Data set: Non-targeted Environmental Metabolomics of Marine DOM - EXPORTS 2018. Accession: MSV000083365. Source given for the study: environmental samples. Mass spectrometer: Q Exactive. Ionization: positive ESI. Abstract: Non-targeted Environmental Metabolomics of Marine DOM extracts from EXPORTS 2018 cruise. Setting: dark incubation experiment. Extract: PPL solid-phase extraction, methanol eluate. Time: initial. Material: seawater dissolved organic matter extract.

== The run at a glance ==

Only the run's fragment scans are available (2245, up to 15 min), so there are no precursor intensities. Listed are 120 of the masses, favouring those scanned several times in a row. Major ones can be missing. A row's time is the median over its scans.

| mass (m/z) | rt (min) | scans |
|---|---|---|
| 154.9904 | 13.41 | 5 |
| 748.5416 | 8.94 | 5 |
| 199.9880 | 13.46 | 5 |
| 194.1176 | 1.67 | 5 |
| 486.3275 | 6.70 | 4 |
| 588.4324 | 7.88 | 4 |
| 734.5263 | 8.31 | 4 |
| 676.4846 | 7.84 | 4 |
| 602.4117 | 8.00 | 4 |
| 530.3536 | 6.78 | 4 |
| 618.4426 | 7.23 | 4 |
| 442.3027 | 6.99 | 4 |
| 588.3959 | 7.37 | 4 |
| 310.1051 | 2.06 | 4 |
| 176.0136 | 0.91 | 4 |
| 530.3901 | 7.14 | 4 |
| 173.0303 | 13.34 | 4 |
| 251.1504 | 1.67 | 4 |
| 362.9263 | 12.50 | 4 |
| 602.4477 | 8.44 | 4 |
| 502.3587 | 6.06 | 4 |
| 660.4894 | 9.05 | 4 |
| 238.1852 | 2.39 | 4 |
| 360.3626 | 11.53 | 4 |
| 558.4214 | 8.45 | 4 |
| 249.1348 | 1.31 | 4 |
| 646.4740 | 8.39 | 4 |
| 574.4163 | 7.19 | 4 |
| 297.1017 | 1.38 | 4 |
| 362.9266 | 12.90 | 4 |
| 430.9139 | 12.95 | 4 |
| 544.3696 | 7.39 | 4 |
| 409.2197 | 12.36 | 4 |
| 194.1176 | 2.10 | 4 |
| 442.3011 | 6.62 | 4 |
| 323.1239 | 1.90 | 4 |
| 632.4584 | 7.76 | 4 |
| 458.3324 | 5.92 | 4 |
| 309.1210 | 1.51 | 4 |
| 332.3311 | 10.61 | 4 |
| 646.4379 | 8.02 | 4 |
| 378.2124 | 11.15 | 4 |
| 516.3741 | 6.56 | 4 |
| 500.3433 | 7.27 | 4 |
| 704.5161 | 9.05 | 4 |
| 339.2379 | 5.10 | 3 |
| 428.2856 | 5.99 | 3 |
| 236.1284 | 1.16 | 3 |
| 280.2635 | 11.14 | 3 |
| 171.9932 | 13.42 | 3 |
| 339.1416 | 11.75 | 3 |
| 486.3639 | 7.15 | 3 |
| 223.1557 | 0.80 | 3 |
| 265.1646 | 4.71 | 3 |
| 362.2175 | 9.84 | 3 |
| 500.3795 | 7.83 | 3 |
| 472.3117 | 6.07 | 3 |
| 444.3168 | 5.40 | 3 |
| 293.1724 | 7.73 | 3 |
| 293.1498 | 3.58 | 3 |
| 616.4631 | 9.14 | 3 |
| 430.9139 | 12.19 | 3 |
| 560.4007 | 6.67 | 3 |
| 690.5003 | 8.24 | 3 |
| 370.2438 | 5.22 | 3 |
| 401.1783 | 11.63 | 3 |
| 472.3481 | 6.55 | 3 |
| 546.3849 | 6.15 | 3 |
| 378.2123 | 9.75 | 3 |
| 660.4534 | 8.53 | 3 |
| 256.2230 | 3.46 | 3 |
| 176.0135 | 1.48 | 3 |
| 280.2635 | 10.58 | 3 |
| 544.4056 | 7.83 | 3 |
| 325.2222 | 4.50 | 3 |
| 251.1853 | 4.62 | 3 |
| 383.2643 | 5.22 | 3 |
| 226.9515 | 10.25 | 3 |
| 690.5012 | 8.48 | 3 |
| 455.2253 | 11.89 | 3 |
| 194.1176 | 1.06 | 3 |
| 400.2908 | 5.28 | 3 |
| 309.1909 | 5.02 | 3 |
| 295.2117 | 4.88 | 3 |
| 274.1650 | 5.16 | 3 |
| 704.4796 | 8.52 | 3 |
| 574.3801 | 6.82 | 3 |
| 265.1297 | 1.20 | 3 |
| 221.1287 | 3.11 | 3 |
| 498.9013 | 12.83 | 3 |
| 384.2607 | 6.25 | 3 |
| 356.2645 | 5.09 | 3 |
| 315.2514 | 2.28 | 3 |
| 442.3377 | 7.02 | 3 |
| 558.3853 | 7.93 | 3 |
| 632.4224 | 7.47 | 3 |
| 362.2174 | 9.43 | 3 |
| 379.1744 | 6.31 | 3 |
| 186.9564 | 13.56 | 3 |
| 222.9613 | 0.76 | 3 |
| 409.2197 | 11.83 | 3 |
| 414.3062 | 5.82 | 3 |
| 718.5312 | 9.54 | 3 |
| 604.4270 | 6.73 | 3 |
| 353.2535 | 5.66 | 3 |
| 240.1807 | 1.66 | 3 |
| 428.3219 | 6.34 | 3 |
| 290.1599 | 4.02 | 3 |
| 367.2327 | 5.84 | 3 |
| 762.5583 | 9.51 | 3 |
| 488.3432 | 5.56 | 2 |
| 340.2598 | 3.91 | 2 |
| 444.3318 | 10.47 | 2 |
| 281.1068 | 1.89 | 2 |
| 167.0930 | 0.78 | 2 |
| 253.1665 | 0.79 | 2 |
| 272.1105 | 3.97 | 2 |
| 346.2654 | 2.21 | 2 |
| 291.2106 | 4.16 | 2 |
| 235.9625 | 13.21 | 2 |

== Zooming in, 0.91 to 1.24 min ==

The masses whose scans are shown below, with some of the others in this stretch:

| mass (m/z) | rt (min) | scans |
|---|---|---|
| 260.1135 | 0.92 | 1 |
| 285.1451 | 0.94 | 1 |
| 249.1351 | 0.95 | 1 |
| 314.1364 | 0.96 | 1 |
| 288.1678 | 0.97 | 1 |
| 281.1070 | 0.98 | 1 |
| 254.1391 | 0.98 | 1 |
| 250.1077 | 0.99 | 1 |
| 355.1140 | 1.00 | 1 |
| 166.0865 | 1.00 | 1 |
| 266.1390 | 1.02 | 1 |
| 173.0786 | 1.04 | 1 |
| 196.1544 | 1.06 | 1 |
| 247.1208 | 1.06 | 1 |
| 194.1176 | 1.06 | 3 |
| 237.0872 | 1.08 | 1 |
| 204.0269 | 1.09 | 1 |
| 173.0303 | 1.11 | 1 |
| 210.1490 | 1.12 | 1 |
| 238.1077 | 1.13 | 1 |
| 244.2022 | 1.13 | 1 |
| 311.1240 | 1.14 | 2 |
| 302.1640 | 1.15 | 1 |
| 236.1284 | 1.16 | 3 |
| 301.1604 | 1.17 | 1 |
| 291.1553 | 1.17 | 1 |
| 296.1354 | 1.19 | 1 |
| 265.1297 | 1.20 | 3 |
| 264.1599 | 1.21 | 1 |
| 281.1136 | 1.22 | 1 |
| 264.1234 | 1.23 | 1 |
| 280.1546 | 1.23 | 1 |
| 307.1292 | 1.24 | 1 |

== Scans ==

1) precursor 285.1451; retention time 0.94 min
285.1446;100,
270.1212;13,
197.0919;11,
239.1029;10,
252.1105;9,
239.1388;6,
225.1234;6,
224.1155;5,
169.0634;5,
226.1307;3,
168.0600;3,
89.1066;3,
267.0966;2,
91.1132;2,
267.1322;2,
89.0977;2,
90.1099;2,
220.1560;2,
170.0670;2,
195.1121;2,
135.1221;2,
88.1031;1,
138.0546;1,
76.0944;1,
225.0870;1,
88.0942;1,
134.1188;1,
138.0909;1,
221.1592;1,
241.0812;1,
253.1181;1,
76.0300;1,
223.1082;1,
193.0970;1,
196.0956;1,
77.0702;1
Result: Likely Palythene, CC=CNC1=C(OC)C(=NCC(=O)O)CC(O)(CO)C1 (C13H20N2O5, [M+H]+). Estimated probability 0.72. Likely class: Carboxylic acids and derivatives.
Structure candidates for C13H20N2O5 [M+H]+, most likely first:
  Palythene, CC=CNC1=C(OC)C(=NCC(=O)O)CC(O)(CO)C1 (0.72)
  not listed (0.28)
Annotated peaks:
  77.0702 = C2H9N2O+
  89.1066 = C4H13N2+
  138.0546 = C7H8NO2+
  138.0909 = C8H12NO+
  193.0970 = C10H13N2O2+
  195.1121 = C10H15N2O2+
  197.0919 = C9H13N2O3+
  223.1082 = C11H15N2O3+
  224.1155 = C11H16N2O3+•
  225.0870 = C10H13N2O4+
  225.1234 = C11H17N2O3+ (piece *N=C1CC(O)(CO)CC(NC=CC)=C1OC)
  226.1307 = C11H18N2O3+•
  239.1029 = C11H15N2O4+
  239.1388 = C12H19N2O3+
  241.0812 = C10H13N2O5+
  252.1105 = C12H16N2O4+•
  253.1181 = C12H17N2O4+
  270.1212 = C12H18N2O5+•
  285.1446 = precursor

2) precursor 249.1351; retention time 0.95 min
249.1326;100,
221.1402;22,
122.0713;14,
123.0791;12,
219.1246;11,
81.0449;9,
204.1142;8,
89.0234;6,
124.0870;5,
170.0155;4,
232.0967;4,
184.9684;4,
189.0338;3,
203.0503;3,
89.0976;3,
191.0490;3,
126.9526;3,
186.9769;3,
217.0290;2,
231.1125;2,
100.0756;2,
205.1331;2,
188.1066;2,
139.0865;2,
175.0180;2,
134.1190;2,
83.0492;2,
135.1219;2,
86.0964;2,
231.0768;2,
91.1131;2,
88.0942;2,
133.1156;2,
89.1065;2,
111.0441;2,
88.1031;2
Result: Precursor loses CO to 221.1402, CH2O to 219.1246, CH3NO to 204.1142. Small ions: 139.0865 C7H11N2O+, 124.0870 C6H10N3+, 122.0713 C6H8N3+, 100.0756 C5H10NO+, 89.0234 C3H5O3+, 86.0964 C5H12N+, 83.0492 C5H7O+, 81.0449 C4H5N2+. Candidate ion formulas, none certain: C12H17N4O2+, score 0.08. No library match.

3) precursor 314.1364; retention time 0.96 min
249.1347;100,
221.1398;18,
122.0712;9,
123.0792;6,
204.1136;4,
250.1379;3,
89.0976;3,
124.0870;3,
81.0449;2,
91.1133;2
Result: Best ion formula, uncertain: C16H21NNaO4+. Another ion of the same compound would help confirm this.

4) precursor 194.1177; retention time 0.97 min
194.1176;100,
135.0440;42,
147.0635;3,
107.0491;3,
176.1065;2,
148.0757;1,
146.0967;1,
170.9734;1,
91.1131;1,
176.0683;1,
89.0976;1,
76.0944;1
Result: Composition C11H16NO2+; not identified further. Estimated probability 1.00.
Annotated peaks:
  107.0491 = C7H7O+
  135.0440 = C8H7O2+
  176.1065 = C11H14NO+
  194.1176 = precursor

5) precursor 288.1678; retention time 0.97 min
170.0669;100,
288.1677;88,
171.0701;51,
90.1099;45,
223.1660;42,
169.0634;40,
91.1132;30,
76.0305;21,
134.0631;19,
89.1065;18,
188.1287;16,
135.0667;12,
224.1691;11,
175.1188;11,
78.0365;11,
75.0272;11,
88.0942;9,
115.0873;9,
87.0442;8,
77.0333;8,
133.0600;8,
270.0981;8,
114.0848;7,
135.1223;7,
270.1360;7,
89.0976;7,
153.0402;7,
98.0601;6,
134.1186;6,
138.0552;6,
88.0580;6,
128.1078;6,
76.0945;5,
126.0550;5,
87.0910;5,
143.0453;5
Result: Small ions: 138.0552 C7H8NO2+, 126.0550 C6H8NO2+, 98.0601 C5H8NO+, 87.0442 C4H7O2+. Formula: undetermined. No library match.

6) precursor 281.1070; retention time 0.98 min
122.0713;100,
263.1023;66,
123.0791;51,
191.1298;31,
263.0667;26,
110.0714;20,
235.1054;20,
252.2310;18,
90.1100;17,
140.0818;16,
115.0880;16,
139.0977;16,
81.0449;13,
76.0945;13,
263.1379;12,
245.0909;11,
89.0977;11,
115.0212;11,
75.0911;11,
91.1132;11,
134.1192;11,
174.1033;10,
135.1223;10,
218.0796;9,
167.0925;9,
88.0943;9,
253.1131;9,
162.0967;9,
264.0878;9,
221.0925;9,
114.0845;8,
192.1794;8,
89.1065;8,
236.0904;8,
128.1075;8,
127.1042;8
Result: Small ions: 167.0925 C7H11N4O+, 140.0818 C6H10N3O+, 139.0977 C6H11N4+, 128.1075 C7H14NO+, 122.0713 C6H8N3+, 110.0714 C5H8N3+, 81.0449 C4H5N2+. Possible markers: 110.0714 (histidine immonium). Formula: undetermined. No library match.

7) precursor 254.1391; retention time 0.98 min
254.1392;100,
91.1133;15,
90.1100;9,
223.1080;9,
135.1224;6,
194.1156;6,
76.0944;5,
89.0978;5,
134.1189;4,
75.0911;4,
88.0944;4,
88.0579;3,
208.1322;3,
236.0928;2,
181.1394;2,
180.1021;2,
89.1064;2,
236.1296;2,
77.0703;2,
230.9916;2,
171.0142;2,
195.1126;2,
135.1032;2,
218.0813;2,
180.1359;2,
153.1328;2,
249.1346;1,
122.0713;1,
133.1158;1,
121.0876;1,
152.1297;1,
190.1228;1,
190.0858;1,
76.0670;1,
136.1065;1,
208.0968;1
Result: Best ion formula, uncertain: C13H20NO4+. Another ion of the same compound would help confirm this.

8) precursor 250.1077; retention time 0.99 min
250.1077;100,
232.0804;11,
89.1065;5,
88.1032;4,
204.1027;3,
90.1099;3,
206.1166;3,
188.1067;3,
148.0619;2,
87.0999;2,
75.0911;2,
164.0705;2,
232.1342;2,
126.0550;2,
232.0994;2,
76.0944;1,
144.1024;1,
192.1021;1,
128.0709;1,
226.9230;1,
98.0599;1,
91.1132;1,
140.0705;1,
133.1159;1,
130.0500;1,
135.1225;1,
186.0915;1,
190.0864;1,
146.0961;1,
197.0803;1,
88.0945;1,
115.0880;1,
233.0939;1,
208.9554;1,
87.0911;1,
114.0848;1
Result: Composition C13H16NO4+; not identified further. This scan alone may not settle the call.

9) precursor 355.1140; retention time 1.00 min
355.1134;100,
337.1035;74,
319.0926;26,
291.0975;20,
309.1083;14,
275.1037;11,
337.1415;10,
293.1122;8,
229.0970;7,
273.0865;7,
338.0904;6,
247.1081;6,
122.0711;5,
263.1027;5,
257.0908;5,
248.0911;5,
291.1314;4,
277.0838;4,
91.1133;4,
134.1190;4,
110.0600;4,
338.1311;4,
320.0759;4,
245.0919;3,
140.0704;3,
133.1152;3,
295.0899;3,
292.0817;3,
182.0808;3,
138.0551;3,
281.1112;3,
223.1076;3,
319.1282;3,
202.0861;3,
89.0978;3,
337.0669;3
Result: Likely formula C15H18N2O8 ([M+H]+, ion C15H19N2O8+). Estimated probability 0.86.
Structure candidates for C15H18N2O8 [M+H]+, most likely first:
  O=C(O)CCCC(NC=CC1=CC(C(=O)O)=NC(C(=O)O)C1)C(=O)O (in silico) (0.08)
  Nc1c(CC(=O)O)c(N)c(CC(=O)O)c(CC(=O)O)c1CCC(=O)O (0.04)
  Nc1c(CCC(=O)O)c(CC(=O)O)c(N)c(CC(=O)O)c1CC(=O)O (0.03)
  not listed (0.85)
Annotated peaks:
  110.0600 = C6H8NO+
  138.0551 = C7H8NO2+
  140.0704 = C7H10NO2+
  182.0808 = C9H12NO3+
  202.0861 = C12H12NO2+
  223.1076 = C11H15N2O3+
  229.0970 = C13H13N2O2+
  245.0919 = C13H13N2O3+
  247.1081 = C13H15N2O3+
  248.0911 = C13H14NO4+
  263.1027 = C13H15N2O4+
  273.0865 = C14H13N2O4+
  275.1037 = C14H15N2O4+
  291.0975 = C14H15N2O5+
  292.0817 = C14H14NO6+
  309.1083 = C14H17N2O6+
  319.0926 = C15H15N2O6+
  320.0759 = C15H14NO7+
  337.1035 = C15H17N2O7+
  355.1134 = precursor

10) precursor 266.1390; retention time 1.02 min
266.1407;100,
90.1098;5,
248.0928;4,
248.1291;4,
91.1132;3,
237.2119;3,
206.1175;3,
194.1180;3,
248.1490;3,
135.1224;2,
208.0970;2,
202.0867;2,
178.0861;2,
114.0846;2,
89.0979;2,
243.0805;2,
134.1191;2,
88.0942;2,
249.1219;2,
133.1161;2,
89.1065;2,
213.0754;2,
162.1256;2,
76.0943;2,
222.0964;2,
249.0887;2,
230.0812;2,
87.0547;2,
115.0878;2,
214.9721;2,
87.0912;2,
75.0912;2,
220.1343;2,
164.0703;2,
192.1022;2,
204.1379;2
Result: Precursor loses H2O to 248.1291, CH2O2 to 220.1343, C2H4O2 to 206.1175. Formula: undetermined. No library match.

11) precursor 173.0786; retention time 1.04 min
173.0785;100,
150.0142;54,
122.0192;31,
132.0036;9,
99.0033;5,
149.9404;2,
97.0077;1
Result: Best ion formula, uncertain: C6H14NaO4+. This scan alone may not settle the call.

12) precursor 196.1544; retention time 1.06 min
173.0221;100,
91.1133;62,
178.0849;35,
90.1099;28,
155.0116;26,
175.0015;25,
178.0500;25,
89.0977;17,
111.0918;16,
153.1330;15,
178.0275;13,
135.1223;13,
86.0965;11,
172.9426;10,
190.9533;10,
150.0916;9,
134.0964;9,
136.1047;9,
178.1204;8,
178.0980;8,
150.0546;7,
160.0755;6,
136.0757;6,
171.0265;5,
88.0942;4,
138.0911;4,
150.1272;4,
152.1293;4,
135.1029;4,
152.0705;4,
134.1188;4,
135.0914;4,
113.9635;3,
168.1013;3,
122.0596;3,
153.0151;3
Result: Small ions: 111.0918 C6H11N2+. Formula: undetermined. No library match.

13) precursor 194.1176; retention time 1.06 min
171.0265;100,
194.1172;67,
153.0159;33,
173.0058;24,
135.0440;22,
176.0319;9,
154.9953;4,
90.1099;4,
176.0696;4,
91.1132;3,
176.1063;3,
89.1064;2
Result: Composition C11H16NO2+; not identified further. This scan alone may not settle the call. Some main peaks are unassigned, so the spectrum may be mixed.

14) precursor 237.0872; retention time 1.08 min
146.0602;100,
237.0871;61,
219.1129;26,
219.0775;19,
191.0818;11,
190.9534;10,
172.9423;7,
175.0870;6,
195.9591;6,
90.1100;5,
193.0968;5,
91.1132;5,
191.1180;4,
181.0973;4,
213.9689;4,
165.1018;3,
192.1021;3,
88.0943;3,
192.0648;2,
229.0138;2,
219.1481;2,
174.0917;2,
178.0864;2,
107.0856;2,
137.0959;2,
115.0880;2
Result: Likely formula C11H12N2O4 ([M+H]+, ion C11H13N2O4+). This scan alone may not settle the call. Estimated probability 0.74.
Annotated peaks:
  146.0602 = C9H8NO+
  175.0870 = C10H11N2O+
  191.0818 = C10H11N2O2+
  193.0968 = C10H13N2O2+
  219.0775 = C11H11N2O3+
  237.0871 = precursor

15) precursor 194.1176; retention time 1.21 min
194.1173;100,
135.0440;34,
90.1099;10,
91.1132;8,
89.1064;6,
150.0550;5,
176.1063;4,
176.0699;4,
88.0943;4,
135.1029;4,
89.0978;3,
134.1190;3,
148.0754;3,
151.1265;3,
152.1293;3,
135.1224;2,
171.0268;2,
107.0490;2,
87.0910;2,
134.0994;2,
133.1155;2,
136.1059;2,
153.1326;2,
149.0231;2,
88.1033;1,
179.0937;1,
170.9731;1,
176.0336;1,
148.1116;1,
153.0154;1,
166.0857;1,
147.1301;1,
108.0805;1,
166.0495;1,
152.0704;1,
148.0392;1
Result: Likely formula C11H15NO2 ([M+H]+, ion C11H16NO2+). Estimated probability 0.90.
Annotated peaks:
  107.0490 = C7H7O+
  135.0440 = C8H7O2+
  148.0754 = C9H10NO+
  150.0550 = C8H8NO2+
  176.1063 = C11H14NO+
  194.1173 = precursor

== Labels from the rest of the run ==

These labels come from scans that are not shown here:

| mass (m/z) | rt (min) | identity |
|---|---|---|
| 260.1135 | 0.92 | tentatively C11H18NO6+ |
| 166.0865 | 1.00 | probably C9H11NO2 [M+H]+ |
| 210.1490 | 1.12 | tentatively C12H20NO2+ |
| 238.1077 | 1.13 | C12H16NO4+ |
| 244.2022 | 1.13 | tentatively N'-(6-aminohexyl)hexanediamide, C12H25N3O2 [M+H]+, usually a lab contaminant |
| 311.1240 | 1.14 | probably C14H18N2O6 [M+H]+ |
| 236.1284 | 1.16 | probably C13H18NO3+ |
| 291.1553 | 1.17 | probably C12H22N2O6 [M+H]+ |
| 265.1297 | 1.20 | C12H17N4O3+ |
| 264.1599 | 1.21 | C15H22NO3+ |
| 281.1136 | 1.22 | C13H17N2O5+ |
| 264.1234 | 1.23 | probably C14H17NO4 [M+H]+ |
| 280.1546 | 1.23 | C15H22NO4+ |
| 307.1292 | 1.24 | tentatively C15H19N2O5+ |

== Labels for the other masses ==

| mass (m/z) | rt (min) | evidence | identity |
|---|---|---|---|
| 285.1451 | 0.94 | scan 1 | likely Palythene, C13H20N2O5 [M+H]+ |
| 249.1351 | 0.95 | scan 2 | unlabelled |
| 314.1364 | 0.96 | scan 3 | tentatively C16H21NNaO4+ |
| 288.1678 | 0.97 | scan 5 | unlabelled |
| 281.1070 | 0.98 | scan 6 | unlabelled |
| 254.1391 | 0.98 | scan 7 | tentatively C13H20NO4+ |
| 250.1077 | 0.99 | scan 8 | probably C13H16NO4+ |
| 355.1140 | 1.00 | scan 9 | probably C15H18N2O8 [M+H]+ |
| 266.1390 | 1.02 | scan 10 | unlabelled |
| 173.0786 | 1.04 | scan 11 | tentatively C6H14NaO4+ |
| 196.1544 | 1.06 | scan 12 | unlabelled |
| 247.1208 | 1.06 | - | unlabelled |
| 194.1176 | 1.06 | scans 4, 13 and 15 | probably C11H15NO2 [M+H]+ |
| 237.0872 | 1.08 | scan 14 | probably C11H12N2O4 [M+H]+ |
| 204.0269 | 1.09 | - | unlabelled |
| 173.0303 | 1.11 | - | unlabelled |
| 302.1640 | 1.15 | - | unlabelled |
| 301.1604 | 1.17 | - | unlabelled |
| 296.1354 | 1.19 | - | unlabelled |